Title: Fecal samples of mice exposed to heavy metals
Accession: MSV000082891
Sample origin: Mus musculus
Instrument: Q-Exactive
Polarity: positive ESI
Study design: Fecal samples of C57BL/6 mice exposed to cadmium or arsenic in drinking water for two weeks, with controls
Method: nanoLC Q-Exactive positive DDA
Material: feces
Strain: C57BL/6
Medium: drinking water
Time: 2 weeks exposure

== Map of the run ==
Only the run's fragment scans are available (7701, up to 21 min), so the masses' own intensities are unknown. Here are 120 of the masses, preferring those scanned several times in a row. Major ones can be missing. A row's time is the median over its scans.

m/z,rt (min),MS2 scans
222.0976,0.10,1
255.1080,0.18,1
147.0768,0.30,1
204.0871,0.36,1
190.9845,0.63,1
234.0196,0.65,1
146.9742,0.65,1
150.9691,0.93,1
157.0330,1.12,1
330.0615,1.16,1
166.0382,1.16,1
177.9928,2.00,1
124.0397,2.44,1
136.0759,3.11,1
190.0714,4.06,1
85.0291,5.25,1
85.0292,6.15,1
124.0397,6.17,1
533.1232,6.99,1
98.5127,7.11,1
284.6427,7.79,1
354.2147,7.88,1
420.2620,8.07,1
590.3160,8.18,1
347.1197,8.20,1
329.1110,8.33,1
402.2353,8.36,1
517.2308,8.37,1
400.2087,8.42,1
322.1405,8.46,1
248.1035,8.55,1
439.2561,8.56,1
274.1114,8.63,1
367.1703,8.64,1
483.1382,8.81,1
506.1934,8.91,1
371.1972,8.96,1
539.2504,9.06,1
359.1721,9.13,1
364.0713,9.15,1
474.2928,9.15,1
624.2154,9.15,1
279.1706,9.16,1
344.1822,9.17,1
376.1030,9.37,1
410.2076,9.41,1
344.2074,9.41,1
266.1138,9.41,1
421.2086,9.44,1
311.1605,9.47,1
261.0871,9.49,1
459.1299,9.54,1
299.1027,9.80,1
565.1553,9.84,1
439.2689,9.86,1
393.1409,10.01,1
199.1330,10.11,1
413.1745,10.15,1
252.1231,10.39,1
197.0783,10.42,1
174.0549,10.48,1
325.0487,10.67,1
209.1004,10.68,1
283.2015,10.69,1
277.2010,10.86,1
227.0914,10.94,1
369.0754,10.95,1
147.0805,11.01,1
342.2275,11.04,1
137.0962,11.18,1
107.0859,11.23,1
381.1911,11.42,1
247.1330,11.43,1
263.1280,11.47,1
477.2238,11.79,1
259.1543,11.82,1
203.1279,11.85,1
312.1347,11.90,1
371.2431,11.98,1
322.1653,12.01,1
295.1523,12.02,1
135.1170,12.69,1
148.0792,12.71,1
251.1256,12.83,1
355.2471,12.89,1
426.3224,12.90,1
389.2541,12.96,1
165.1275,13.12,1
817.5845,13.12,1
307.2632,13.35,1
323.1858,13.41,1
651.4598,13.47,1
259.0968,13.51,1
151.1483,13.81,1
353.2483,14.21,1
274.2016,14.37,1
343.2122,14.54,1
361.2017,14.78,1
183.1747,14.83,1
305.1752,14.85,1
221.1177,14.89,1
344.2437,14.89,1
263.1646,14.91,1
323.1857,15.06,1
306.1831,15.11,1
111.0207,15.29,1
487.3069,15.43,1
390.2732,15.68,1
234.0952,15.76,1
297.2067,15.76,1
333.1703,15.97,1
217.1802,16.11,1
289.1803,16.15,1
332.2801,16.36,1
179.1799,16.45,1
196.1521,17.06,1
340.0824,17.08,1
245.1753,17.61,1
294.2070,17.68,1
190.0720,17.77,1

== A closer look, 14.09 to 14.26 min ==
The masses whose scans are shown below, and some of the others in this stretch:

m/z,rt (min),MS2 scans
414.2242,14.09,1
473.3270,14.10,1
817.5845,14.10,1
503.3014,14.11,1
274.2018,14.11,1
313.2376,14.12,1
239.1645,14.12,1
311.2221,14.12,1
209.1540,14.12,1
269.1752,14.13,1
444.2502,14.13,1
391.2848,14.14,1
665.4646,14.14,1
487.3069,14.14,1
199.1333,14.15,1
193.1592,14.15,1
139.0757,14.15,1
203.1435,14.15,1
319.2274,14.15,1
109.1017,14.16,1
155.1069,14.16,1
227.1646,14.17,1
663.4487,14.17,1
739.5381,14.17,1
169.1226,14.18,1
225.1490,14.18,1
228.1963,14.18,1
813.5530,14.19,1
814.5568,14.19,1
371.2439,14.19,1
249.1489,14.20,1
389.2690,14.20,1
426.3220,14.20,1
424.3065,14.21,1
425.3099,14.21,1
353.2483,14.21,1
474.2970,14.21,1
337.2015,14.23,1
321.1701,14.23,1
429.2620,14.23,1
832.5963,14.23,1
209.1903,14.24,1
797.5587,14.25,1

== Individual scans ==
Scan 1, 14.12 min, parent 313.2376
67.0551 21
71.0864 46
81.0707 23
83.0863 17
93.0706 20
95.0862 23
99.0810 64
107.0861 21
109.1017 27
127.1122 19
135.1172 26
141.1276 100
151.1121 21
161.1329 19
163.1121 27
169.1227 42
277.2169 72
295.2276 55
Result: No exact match. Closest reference: FA 18:2;O ([M+H]+ 297.2424), shifted by +15.9949 (+O). (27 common, 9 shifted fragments) Formula C18H32O4, [M+H]+. The scaffold is a hypothesis.
Peak assignments: 67.0551: C5H7+ | 71.0864: C5H11+ | 81.0707: C6H9+ | 83.0863: C6H11+ | 93.0706: C7H9+ | 95.0862: C7H11+ | 99.0810: C6H11O+ | 107.0861: C8H11+ | 109.1017: C8H13+ | 127.1122: C8H15O+ | 135.1172: C10H15+ | 151.1121: C10H15O+ | 161.1329: C12H17+ | 163.1121: C11H15O+ | 169.1227: C10H17O2+ | 277.2169: C18H29O2+ loss of 2 H2O | 295.2276: C18H31O3+ loss of H2O

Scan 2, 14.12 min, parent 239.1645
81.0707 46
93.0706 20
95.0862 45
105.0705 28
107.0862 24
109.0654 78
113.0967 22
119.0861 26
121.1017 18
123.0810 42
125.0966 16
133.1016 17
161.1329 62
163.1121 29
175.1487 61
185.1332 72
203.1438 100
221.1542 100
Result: Composition C14H23O3+; not identified further.
Peak assignments: 81.0707: C6H9+ | 93.0706: C7H9+ | 95.0862: C7H11+ | 105.0705: C8H9+ | 107.0862: C8H11+ | 109.0654: C7H9O+ | 113.0967: C7H13O+ | 119.0861: C9H11+ | 121.1017: C9H13+ | 123.0810: C8H11O+ | 125.0966: C8H13O+ | 133.1016: C10H13+ | 161.1329: C12H17+ loss of C2H6O3 | 163.1121: C11H15O+ loss of C3H8O2 | 175.1487: C13H19+ loss of CH2O2 + H2O | 185.1332: C14H17+ loss of 3 H2O | 203.1438: C14H19O+ loss of 2 H2O | 221.1542: C14H21O2+ loss of H2O

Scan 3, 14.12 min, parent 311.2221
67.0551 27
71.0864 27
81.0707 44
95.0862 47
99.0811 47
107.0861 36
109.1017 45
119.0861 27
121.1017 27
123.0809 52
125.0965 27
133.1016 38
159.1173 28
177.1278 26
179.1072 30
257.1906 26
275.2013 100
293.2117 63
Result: Composition C18H31O4+; not identified further.
Peak assignments: 67.0551: C5H7+ | 71.0864: C5H11+ | 81.0707: C6H9+ | 95.0862: C7H11+ | 99.0811: C6H11O+ | 107.0861: C8H11+ | 109.1017: C8H13+ | 119.0861: C9H11+ | 121.1017: C9H13+ | 123.0809: C8H11O+ | 125.0965: C8H13O+ | 133.1016: C10H13+ | 159.1173: C12H15+ | 177.1278: C12H17O+ | 179.1072: C11H15O2+ | 257.1906: C18H25O+ loss of 3 H2O | 275.2013: C18H27O2+ loss of 2 H2O | 293.2117: C18H29O3+ loss of H2O

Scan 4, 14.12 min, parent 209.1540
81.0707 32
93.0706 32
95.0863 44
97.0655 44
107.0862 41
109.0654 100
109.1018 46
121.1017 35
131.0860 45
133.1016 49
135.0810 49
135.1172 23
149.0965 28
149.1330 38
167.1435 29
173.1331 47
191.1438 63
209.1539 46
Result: Composition C13H21O2+; not identified further.
Peak assignments: 81.0707: C6H9+ | 93.0706: C7H9+ | 95.0863: C7H11+ | 97.0655: C6H9O+ | 107.0862: C8H11+ | 109.0654: C7H9O+ | 109.1018: C8H13+ | 121.1017: C9H13+ loss of C4H8O2 | 131.0860: C10H11+ | 133.1016: C10H13+ loss of C3H8O2 | 135.0810: C9H11O+ loss of C4H10O | 135.1172: C10H15+ loss of C3H6O2 | 149.0965: C10H13O+ loss of C3H8O | 149.1330: C11H17+ loss of C2H4O2 | 167.1435: C11H19O+ loss of C2H2O | 173.1331: C13H17+ loss of 2 H2O | 191.1438: C13H19O+ loss of H2O | 209.1539: C13H21O2+ precursor

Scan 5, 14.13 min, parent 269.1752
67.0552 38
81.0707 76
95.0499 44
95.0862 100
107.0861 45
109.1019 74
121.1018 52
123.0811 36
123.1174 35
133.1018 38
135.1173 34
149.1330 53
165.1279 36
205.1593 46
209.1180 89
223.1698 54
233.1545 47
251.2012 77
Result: Composition C15H25O4+; not identified further.
Peak assignments: 67.0552: C5H7+ | 81.0707: C6H9+ | 95.0499: C6H7O+ | 95.0862: C7H11+ | 107.0861: C8H11+ | 109.1019: C8H13+ | 121.1018: C9H13+ | 123.0811: C8H11O+ | 123.1174: C9H15+ | 133.1018: C10H13+ | 135.1173: C10H15+ | 149.1330: C11H17+ | 165.1279: C11H17O+ | 205.1593: C14H21O+ loss of CH2O2 + H2O | 209.1180: C12H17O3+ loss of C3H8O | 223.1698: C14H23O2+ loss of CH2O2 | 233.1545: C15H21O2+ loss of 2 H2O

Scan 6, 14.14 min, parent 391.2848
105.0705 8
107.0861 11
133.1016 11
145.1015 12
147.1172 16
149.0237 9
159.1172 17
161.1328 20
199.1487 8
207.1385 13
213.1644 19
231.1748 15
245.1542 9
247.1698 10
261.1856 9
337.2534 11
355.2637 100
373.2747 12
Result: Putatively cholic acid (C24H40O5, [M+H-H2O]+): CC(CCC(=O)O)C1CCC2C3C(O)CC4CC(O)CCC4(C)C3CC(O)C12C Ambiguous: 1beta,3alpha,7alpha-Trihydroxy-5beta-cholan-24-oic Acid (CC(CCC(=O)O)C1CCC2C3C(O)CC4CC(O)CC(O)C4(C)C3CCC12C) fits too. Belongs to Lipids and lipid-like molecules > Steroids and steroid derivatives.
Peak assignments: 105.0705: C8H9+ | 107.0861: C8H11+ | 133.1016: C10H13+ | 145.1015: C11H13+ | 147.1172: C11H15+ | 159.1172: C12H15+ | 161.1328: C12H17+ | 199.1487: C15H19+ | 207.1385: C13H19O2+ | 213.1644: C16H21+ | 231.1748: C16H23O+ | 245.1542: C16H21O2+ | 247.1698: C16H23O2+ | 261.1856: C17H25O2+ | 337.2534: C24H33O+ loss of 3 H2O | 355.2637: C24H35O2+ loss of 2 H2O | 373.2747: C24H37O3+ loss of H2O

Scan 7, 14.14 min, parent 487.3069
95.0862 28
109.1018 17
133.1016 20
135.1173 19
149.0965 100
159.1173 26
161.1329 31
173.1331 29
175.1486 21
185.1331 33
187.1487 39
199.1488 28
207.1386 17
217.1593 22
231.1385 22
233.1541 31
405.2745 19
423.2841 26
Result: Composition C29H43O6+; not identified further.
Peak assignments: 95.0862: C7H11+ | 109.1018: C8H13+ | 133.1016: C10H13+ | 135.1173: C10H15+ | 149.0965: C10H13O+ | 159.1173: C12H15+ | 161.1329: C12H17+ | 173.1331: C13H17+ | 175.1486: C13H19+ | 185.1331: C14H17+ | 187.1487: C14H19+ | 199.1488: C15H19+ | 207.1386: C13H19O2+ | 217.1593: C15H21O+ | 231.1385: C15H19O2+ | 233.1541: C15H21O2+

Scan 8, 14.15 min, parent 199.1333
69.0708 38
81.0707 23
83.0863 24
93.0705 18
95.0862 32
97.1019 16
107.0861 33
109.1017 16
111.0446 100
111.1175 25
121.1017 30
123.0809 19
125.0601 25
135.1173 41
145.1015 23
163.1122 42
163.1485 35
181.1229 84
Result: Likely formula C11H18O3 ([M+H]+, ion C11H19O3+).
Peak assignments: 69.0708: C5H9+ | 81.0707: C6H9+ | 83.0863: C6H11+ | 93.0705: C7H9+ | 95.0862: C7H11+ | 97.1019: C7H13+ | 107.0861: C8H11+ loss of C3H8O3 | 109.1017: C8H13+ loss of C3H6O3 | 111.0446: C6H7O2+ loss of C5H12O | 111.1175: C8H15+ loss of C3H4O3 | 121.1017: C9H13+ loss of C2H6O3 | 123.0809: C8H11O+ loss of C3H8O2 | 125.0601: C7H9O2+ loss of C4H10O | 135.1173: C10H15+ loss of CH2O2 + H2O | 145.1015: C11H13+ loss of 3 H2O | 163.1122: C11H15O+ loss of 2 H2O | 181.1229: C11H17O2+ loss of H2O

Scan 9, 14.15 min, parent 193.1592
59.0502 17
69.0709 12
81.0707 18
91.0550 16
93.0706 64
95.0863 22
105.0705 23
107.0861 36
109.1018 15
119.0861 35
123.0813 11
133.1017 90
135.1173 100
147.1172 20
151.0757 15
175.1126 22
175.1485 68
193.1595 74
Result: Composition C13H21O+; not identified further. May be an in-source fragment.
Peak assignments: 59.0502: C3H7O+ | 69.0709: C5H9+ | 81.0707: C6H9+ | 91.0550: C7H7+ | 93.0706: C7H9+ | 95.0863: C7H11+ loss of C6H10O | 105.0705: C8H9+ loss of C5H12O | 107.0861: C8H11+ loss of C5H10O | 109.1018: C8H13+ loss of C5H8O | 119.0861: C9H11+ loss of C4H10O | 123.0813: C8H11O+ loss of C5H10 | 133.1017: C10H13+ loss of C3H8O | 135.1173: C10H15+ loss of C3H6O | 147.1172: C11H15+ loss of C2H6O | 175.1485: C13H19+ loss of H2O | 193.1595: C13H21O+ precursor

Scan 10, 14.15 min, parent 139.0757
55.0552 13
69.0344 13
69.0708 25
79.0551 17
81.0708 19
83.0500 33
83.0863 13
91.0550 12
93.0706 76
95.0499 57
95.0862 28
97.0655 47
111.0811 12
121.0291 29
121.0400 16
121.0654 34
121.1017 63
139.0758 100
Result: Likely formula C8H10O2 ([M+H]+, ion C8H11O2+).
Peak assignments: 55.0552: C4H7+ loss of C4H4O2 | 69.0344: C4H5O+ loss of C4H6O | 69.0708: C5H9+ loss of C3H2O2 | 79.0551: C6H7+ loss of C2H4O2 | 81.0708: C6H9+ loss of C2H2O2 | 83.0500: C5H7O+ loss of C3H4O | 83.0863: C6H11+ loss of C2O2 | 91.0550: C7H7+ loss of CH4O2 | 93.0706: C7H9+ loss of CH2O2 | 95.0499: C6H7O+ loss of C2H4O | 95.0862: C7H11+ loss of CO2 | 97.0655: C6H9O+ loss of C2H2O | 111.0811: C7H11O+ loss of CO | 121.0654: C8H9O+ loss of H2O | 139.0758: C8H11O2+ precursor

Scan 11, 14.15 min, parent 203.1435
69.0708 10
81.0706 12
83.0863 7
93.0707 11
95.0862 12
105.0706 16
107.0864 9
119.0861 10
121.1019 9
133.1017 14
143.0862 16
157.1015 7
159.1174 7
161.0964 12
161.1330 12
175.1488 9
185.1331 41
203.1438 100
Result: Composition C14H19O+; not identified further.
Peak assignments: 69.0708: C5H9+ | 81.0706: C6H9+ | 83.0863: C6H11+ | 93.0707: C7H9+ | 95.0862: C7H11+ | 105.0706: C8H9+ loss of C6H10O | 107.0864: C8H11+ loss of C6H8O | 119.0861: C9H11+ loss of C5H8O | 121.1019: C9H13+ loss of C5H6O | 133.1017: C10H13+ loss of C4H6O | 143.0862: C11H11+ loss of C3H8O | 157.1015: C12H13+ loss of C2H6O | 159.1174: C12H15+ loss of C2H4O | 161.0964: C11H13O+ loss of C3H6 | 161.1330: C12H17+ loss of C2H2O | 175.1488: C13H19+ loss of CO | 185.1331: C14H17+ loss of H2O | 203.1438: C14H19O+ precursor

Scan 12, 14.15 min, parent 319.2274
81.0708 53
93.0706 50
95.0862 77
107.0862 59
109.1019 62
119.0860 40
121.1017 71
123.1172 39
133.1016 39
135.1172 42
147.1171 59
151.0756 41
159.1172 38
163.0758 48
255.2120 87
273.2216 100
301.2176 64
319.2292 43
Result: Composition C20H31O3+; not identified further. Likely class: Prenol lipids.
Peak assignments: 81.0708: C6H9+ | 93.0706: C7H9+ | 95.0862: C7H11+ | 107.0862: C8H11+ | 109.1019: C8H13+ | 119.0860: C9H11+ | 121.1017: C9H13+ | 123.1172: C9H15+ | 133.1016: C10H13+ | 135.1172: C10H15+ | 147.1171: C11H15+ | 151.0756: C9H11O2+ | 159.1172: C12H15+ | 163.0758: C10H11O2+ | 255.2120: C19H27+ loss of CH2O2 + H2O | 273.2216: C19H29O+ loss of CH2O2 | 301.2176: C20H29O2+ loss of H2O | 319.2292: C20H31O3+ precursor

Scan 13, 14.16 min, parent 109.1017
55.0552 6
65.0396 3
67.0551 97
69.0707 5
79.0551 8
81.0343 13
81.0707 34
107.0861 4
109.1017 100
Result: Composition C8H13+; not identified further.
Peak assignments: 55.0552: C4H7+ loss of C4H6 | 67.0551: C5H7+ loss of C3H6 | 69.0707: C5H9+ loss of C3H4 | 79.0551: C6H7+ loss of C2H6 | 81.0707: C6H9+ loss of C2H4 | 109.1017: C8H13+ precursor

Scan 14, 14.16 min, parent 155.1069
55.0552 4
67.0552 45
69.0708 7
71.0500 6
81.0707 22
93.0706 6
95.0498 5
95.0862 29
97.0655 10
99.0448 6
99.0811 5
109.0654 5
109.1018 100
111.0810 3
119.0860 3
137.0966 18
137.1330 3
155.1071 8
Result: Composition C9H15O2+; not identified further.
Peak assignments: 55.0552: C4H7+ | 67.0552: C5H7+ loss of C4H8O2 | 69.0708: C5H9+ loss of C4H6O2 | 71.0500: C4H7O+ loss of C5H8O | 81.0707: C6H9+ loss of C3H6O2 | 93.0706: C7H9+ loss of C2H6O2 | 95.0498: C6H7O+ loss of C3H8O | 95.0862: C7H11+ loss of C2H4O2 | 97.0655: C6H9O+ loss of C3H6O | 99.0448: C5H7O2+ loss of C4H8 | 99.0811: C6H11O+ loss of C3H4O | 109.0654: C7H9O+ loss of C2H6O | 109.1018: C8H13+ loss of CH2O2 | 137.0966: C9H13O+ loss of H2O | 155.1071: C9H15O2+ precursor

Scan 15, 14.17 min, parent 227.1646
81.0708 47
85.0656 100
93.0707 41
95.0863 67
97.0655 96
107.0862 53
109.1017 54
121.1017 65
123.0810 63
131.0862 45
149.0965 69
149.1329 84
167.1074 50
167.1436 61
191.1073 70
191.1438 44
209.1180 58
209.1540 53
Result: Composition C13H23O3+; not identified further.
Peak assignments: 81.0708: C6H9+ | 85.0656: C5H9O+ | 93.0707: C7H9+ | 95.0863: C7H11+ | 97.0655: C6H9O+ | 107.0862: C8H11+ | 109.1017: C8H13+ | 121.1017: C9H13+ | 123.0810: C8H11O+ | 131.0862: C10H11+ | 149.0965: C10H13O+ | 149.1329: C11H17+ loss of C2H6O3 | 167.1074: C10H15O2+ loss of C3H8O | 167.1436: C11H19O+ loss of C2H4O2 | 191.1438: C13H19O+ loss of 2 H2O | 209.1540: C13H21O2+ loss of H2O

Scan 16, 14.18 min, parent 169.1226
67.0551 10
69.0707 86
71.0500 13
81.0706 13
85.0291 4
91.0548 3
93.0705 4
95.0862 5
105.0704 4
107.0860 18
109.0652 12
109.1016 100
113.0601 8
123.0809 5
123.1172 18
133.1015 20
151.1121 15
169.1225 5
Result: Composition C10H17O2+; not identified further.
Peak assignments: 67.0551: C5H7+ | 69.0707: C5H9+ | 71.0500: C4H7O+ loss of C6H10O | 81.0706: C6H9+ loss of C4H8O2 | 93.0705: C7H9+ loss of C3H8O2 | 95.0862: C7H11+ loss of C3H6O2 | 107.0860: C8H11+ loss of C2H6O2 | 109.0652: C7H9O+ loss of C3H8O | 109.1016: C8H13+ loss of C2H4O2 | 113.0601: C6H9O2+ loss of C4H8 | 123.0809: C8H11O+ loss of C2H6O | 123.1172: C9H15+ loss of CH2O2 | 133.1015: C10H13+ loss of 2 H2O | 151.1121: C10H15O+ loss of H2O | 169.1225: C10H17O2+ precursor

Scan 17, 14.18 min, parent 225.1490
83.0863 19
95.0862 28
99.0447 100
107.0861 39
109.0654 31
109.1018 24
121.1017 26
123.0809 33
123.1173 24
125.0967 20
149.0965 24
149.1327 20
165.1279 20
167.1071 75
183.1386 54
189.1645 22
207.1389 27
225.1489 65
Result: Composition C13H21O3+; not identified further.
Peak assignments: 83.0863: C6H11+ | 95.0862: C7H11+ | 99.0447: C5H7O2+ | 107.0861: C8H11+ | 109.0654: C7H9O+ | 109.1018: C8H13+ | 121.1017: C9H13+ | 123.0809: C8H11O+ | 123.1173: C9H15+ | 125.0967: C8H13O+ | 149.0965: C10H13O+ loss of C3H8O2 | 149.1327: C11H17+ loss of C2H4O3 | 165.1279: C11H17O+ loss of C2H4O2 | 167.1071: C10H15O2+ loss of C3H6O | 183.1386: C11H19O2+ loss of C2H2O | 207.1389: C13H19O2+ loss of H2O | 225.1489: C13H21O3+ precursor

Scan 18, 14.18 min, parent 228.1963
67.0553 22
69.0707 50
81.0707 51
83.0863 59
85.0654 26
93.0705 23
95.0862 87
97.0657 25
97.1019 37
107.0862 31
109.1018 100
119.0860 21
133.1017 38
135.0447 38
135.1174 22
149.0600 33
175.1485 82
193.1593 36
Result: Composition C13H26NO2+; not identified further. Likely class: Fatty Acyls.
Peak assignments: 67.0553: C5H7+ | 69.0707: C5H9+ | 81.0707: C6H9+ | 83.0863: C6H11+ | 85.0654: C5H9O+ | 93.0705: C7H9+ | 95.0862: C7H11+ | 97.0657: C6H9O+ | 97.1019: C7H13+ | 107.0862: C8H11+ | 109.1018: C8H13+ | 119.0860: C9H11+ | 133.1017: C10H13+ | 135.1174: C10H15+ | 175.1485: C13H19+ loss of 2 H2O + NH3 | 193.1593: C13H21O+ loss of H2O + NH3

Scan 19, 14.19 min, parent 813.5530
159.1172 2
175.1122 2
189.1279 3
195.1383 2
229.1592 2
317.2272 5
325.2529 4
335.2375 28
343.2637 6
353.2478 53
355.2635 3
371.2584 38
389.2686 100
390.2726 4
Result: Composition C48H77O10+; not identified further. Likely class: Steroids and steroid derivatives.
Peak assignments: 317.2272: C24H29+ | 335.2375: C24H31O+ | 343.2637: C23H35O2+ | 353.2478: C24H33O2+ | 371.2584: C24H35O3+ | 389.2686: C24H37O4+

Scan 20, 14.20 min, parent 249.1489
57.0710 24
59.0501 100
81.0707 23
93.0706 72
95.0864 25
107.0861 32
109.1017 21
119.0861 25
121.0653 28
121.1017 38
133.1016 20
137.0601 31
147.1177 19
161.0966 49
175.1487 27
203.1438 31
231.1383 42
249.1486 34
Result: Likely formula C15H20O3 ([M+H]+, ion C15H21O3+).
Peak assignments: 57.0710: C4H9+ | 59.0501: C3H7O+ | 81.0707: C6H9+ | 93.0706: C7H9+ | 95.0864: C7H11+ | 107.0861: C8H11+ | 109.1017: C8H13+ | 119.0861: C9H11+ | 121.0653: C8H9O+ | 121.1017: C9H13+ | 133.1016: C10H13+ | 137.0601: C8H9O2+ | 147.1177: C11H15+ | 161.0966: C11H13O+ loss of C4H8O2 | 175.1487: C13H19+ loss of C2H2O3 | 203.1438: C14H19O+ loss of CH2O2 | 231.1383: C15H19O2+ loss of H2O | 249.1486: C15H21O3+ precursor

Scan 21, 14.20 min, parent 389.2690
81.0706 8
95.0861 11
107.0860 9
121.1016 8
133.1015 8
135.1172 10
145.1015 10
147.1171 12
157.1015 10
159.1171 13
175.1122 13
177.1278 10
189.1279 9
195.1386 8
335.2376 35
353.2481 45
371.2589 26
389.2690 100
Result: Composition C24H37O4+; not identified further. Likely class: Steroids and steroid derivatives.
Peak assignments: 81.0706: C6H9+ | 95.0861: C7H11+ | 107.0860: C8H11+ | 121.1016: C9H13+ | 133.1015: C10H13+ | 135.1172: C10H15+ | 145.1015: C11H13+ | 147.1171: C11H15+ | 157.1015: C12H13+ | 159.1171: C12H15+ | 175.1122: C12H15O+ | 177.1278: C12H17O+ | 189.1279: C13H17O+ | 195.1386: C12H19O2+ | 335.2376: C24H31O+ loss of 3 H2O | 353.2481: C24H33O2+ loss of 2 H2O | 371.2589: C24H35O3+ loss of H2O | 389.2690: C24H37O4+ precursor

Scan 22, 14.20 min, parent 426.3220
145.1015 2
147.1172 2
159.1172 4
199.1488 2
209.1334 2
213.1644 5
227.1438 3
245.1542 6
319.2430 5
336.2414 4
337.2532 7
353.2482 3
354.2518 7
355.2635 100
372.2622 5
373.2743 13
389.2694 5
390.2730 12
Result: C24H40O5, [M+NH4]+: cholic acid or an isomer (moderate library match). CC(CCC(=O)O)C1CCC2C3C(O)CC4CC(O)CCC4(C)C3CC(O)C12C. Belongs to Lipids and lipid-like molecules / Steroids and steroid derivatives.
Peak assignments: 145.1015: C11H13+ | 147.1172: C11H15+ | 159.1172: C12H15+ | 199.1488: C15H19+ | 213.1644: C16H21+ | 227.1438: C16H19O+ | 337.2532: C24H33O+ | 355.2635: C24H35O2+ | 373.2743: C24H37O3+ loss of 2 H2O + NH3

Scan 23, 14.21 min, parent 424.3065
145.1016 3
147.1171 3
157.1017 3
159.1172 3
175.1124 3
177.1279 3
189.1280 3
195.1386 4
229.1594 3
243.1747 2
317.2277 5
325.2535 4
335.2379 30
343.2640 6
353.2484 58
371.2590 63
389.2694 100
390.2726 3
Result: Likely CC(CCC(=O)O)C1CCC2C3C(=O)C(O)C4CC(O)CCC4(C)C3CCC12C or a close isomer (C24H38O5, [M+NH4]+). Likely class: Steroids and steroid derivatives.
Candidates for C24H38O5 [M+NH4]+, with the chance of each: CC(CCC(=O)O)C1CCC2C3C(=O)C(O)C4CC(O)CCC4(C)C3CCC12C (0.14) | not listed (0.86)
Peak assignments: 325.2535: C23H33O+ | 335.2379: C24H31O+ | 343.2640: C23H35O2+ | 353.2484: C24H33O2+ | 371.2590: C24H35O3+ loss of 2 H2O + NH3 | 389.2694: C24H37O4+ loss of H2O + NH3

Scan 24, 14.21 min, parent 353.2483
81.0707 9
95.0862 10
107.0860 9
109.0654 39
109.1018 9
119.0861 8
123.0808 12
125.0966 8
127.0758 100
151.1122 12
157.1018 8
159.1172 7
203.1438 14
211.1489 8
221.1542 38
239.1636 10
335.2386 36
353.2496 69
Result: Composition C24H33O2+; not identified further. May be an in-source fragment.
Peak assignments: 81.0707: C6H9+ | 95.0862: C7H11+ | 107.0860: C8H11+ | 109.0654: C7H9O+ | 109.1018: C8H13+ | 119.0861: C9H11+ | 123.0808: C8H11O+ | 125.0966: C8H13O+ | 127.0758: C7H11O2+ | 151.1122: C10H15O+ | 157.1018: C12H13+ | 159.1172: C12H15+ | 203.1438: C14H19O+ | 211.1489: C16H19+ | 221.1542: C14H21O2+ | 335.2386: C24H31O+ loss of H2O | 353.2496: C24H33O2+ precursor

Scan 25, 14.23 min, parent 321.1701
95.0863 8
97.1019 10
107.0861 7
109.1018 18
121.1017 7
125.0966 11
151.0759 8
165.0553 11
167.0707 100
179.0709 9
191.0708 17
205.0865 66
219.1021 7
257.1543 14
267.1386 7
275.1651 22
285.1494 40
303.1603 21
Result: Composition C18H25O5+; not identified further.
Peak assignments: 95.0863: C7H11+ | 97.1019: C7H13+ | 107.0861: C8H11+ | 109.1018: C8H13+ | 121.1017: C9H13+ | 125.0966: C8H13O+ | 151.0759: C9H11O2+ | 165.0553: C9H9O3+ | 167.0707: C9H11O3+ | 179.0709: C10H11O3+ | 191.0708: C11H11O3+ | 205.0865: C12H13O3+ | 219.1021: C13H15O3+ | 257.1543: C17H21O2+ loss of CH2O2 + H2O | 267.1386: C18H19O2+ loss of 3 H2O | 275.1651: C17H23O3+ loss of CH2O2 | 285.1494: C18H21O3+ loss of 2 H2O | 303.1603: C18H23O4+ loss of H2O

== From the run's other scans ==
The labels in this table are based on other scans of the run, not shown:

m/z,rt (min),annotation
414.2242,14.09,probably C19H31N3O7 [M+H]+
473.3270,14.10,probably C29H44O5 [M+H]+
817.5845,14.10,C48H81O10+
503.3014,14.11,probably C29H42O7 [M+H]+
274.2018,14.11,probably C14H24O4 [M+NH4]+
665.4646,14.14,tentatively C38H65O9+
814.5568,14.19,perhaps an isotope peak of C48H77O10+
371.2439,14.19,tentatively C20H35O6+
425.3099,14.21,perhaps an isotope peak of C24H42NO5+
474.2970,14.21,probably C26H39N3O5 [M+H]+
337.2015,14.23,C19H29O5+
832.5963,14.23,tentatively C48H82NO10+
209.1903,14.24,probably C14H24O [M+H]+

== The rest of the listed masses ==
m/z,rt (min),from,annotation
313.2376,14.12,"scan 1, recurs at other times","probably C18H32O4 [M+H]+ (perhaps background, or a peak's tail)"
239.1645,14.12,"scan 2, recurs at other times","C14H23O3+ (perhaps background, or a peak's tail)"
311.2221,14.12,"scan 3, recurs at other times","C18H31O4+ (perhaps background, or a peak's tail)"
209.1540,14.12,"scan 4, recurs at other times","C13H21O2+ (perhaps background, or a peak's tail)"
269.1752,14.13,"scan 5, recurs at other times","C15H25O4+ (perhaps background, or a peak's tail)"
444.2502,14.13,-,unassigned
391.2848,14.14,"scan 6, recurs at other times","putatively cholic acid or an isomer, C24H40O5 [M+H-H2O]+ (perhaps background, or a peak's tail)"
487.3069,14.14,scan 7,C29H43O6+
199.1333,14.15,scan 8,probably C11H18O3 [M+H]+
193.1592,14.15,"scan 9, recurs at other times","C13H21O+ (perhaps background, or a peak's tail)"
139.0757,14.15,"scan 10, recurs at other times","probably C8H10O2 [M+H]+ (perhaps background, or a peak's tail)"
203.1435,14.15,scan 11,C14H19O+
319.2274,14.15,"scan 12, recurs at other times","C20H31O3+ (perhaps background, or a peak's tail)"
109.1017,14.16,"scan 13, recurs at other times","C8H13+ (perhaps background, or a peak's tail)"
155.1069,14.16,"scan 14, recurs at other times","C9H15O2+ (perhaps background, or a peak's tail)"
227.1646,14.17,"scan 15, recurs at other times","C13H23O3+ (perhaps background, or a peak's tail)"
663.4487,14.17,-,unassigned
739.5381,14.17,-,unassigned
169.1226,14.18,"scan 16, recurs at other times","C10H17O2+ (perhaps background, or a peak's tail)"
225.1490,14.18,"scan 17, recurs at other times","C13H21O3+ (perhaps background, or a peak's tail)"
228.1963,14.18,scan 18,C13H26NO2+
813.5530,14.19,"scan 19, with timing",probably [2M+H]+ of the molecule that gives 424.3065 (C24H38O5)
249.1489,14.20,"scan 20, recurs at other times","probably C15H20O3 [M+H]+ (perhaps background, or a peak's tail)"
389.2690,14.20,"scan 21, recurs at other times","C24H37O4+ (perhaps background, or a peak's tail)"
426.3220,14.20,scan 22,"tentatively cholic acid or an isomer, C24H40O5 [M+NH4]+"
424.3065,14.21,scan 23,"likely CC(CCC(=O)O)C1CCC2C3C(=O)C(O)C4CC(O)CCC4(C)C3CCC12C or an isomer, C24H38O5 [M+NH4]+"
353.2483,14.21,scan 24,C24H33O2+
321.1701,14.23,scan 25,C18H25O5+
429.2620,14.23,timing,probably [M+Na]+ of the molecule that gives 424.3065 (C24H38O5)
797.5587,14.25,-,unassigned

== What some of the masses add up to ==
- At 14.21 min, 3 masses probably come from one molecule, likely CC(CCC(=O)O)C1CCC2C3C(=O)C(O)C4CC(O)CCC4(C)C3CCC12C or an isomer (C24H38O5): 424.3065 [M+NH4]+, 429.2620 [M+Na]+ and 813.5530 [2M+H]+.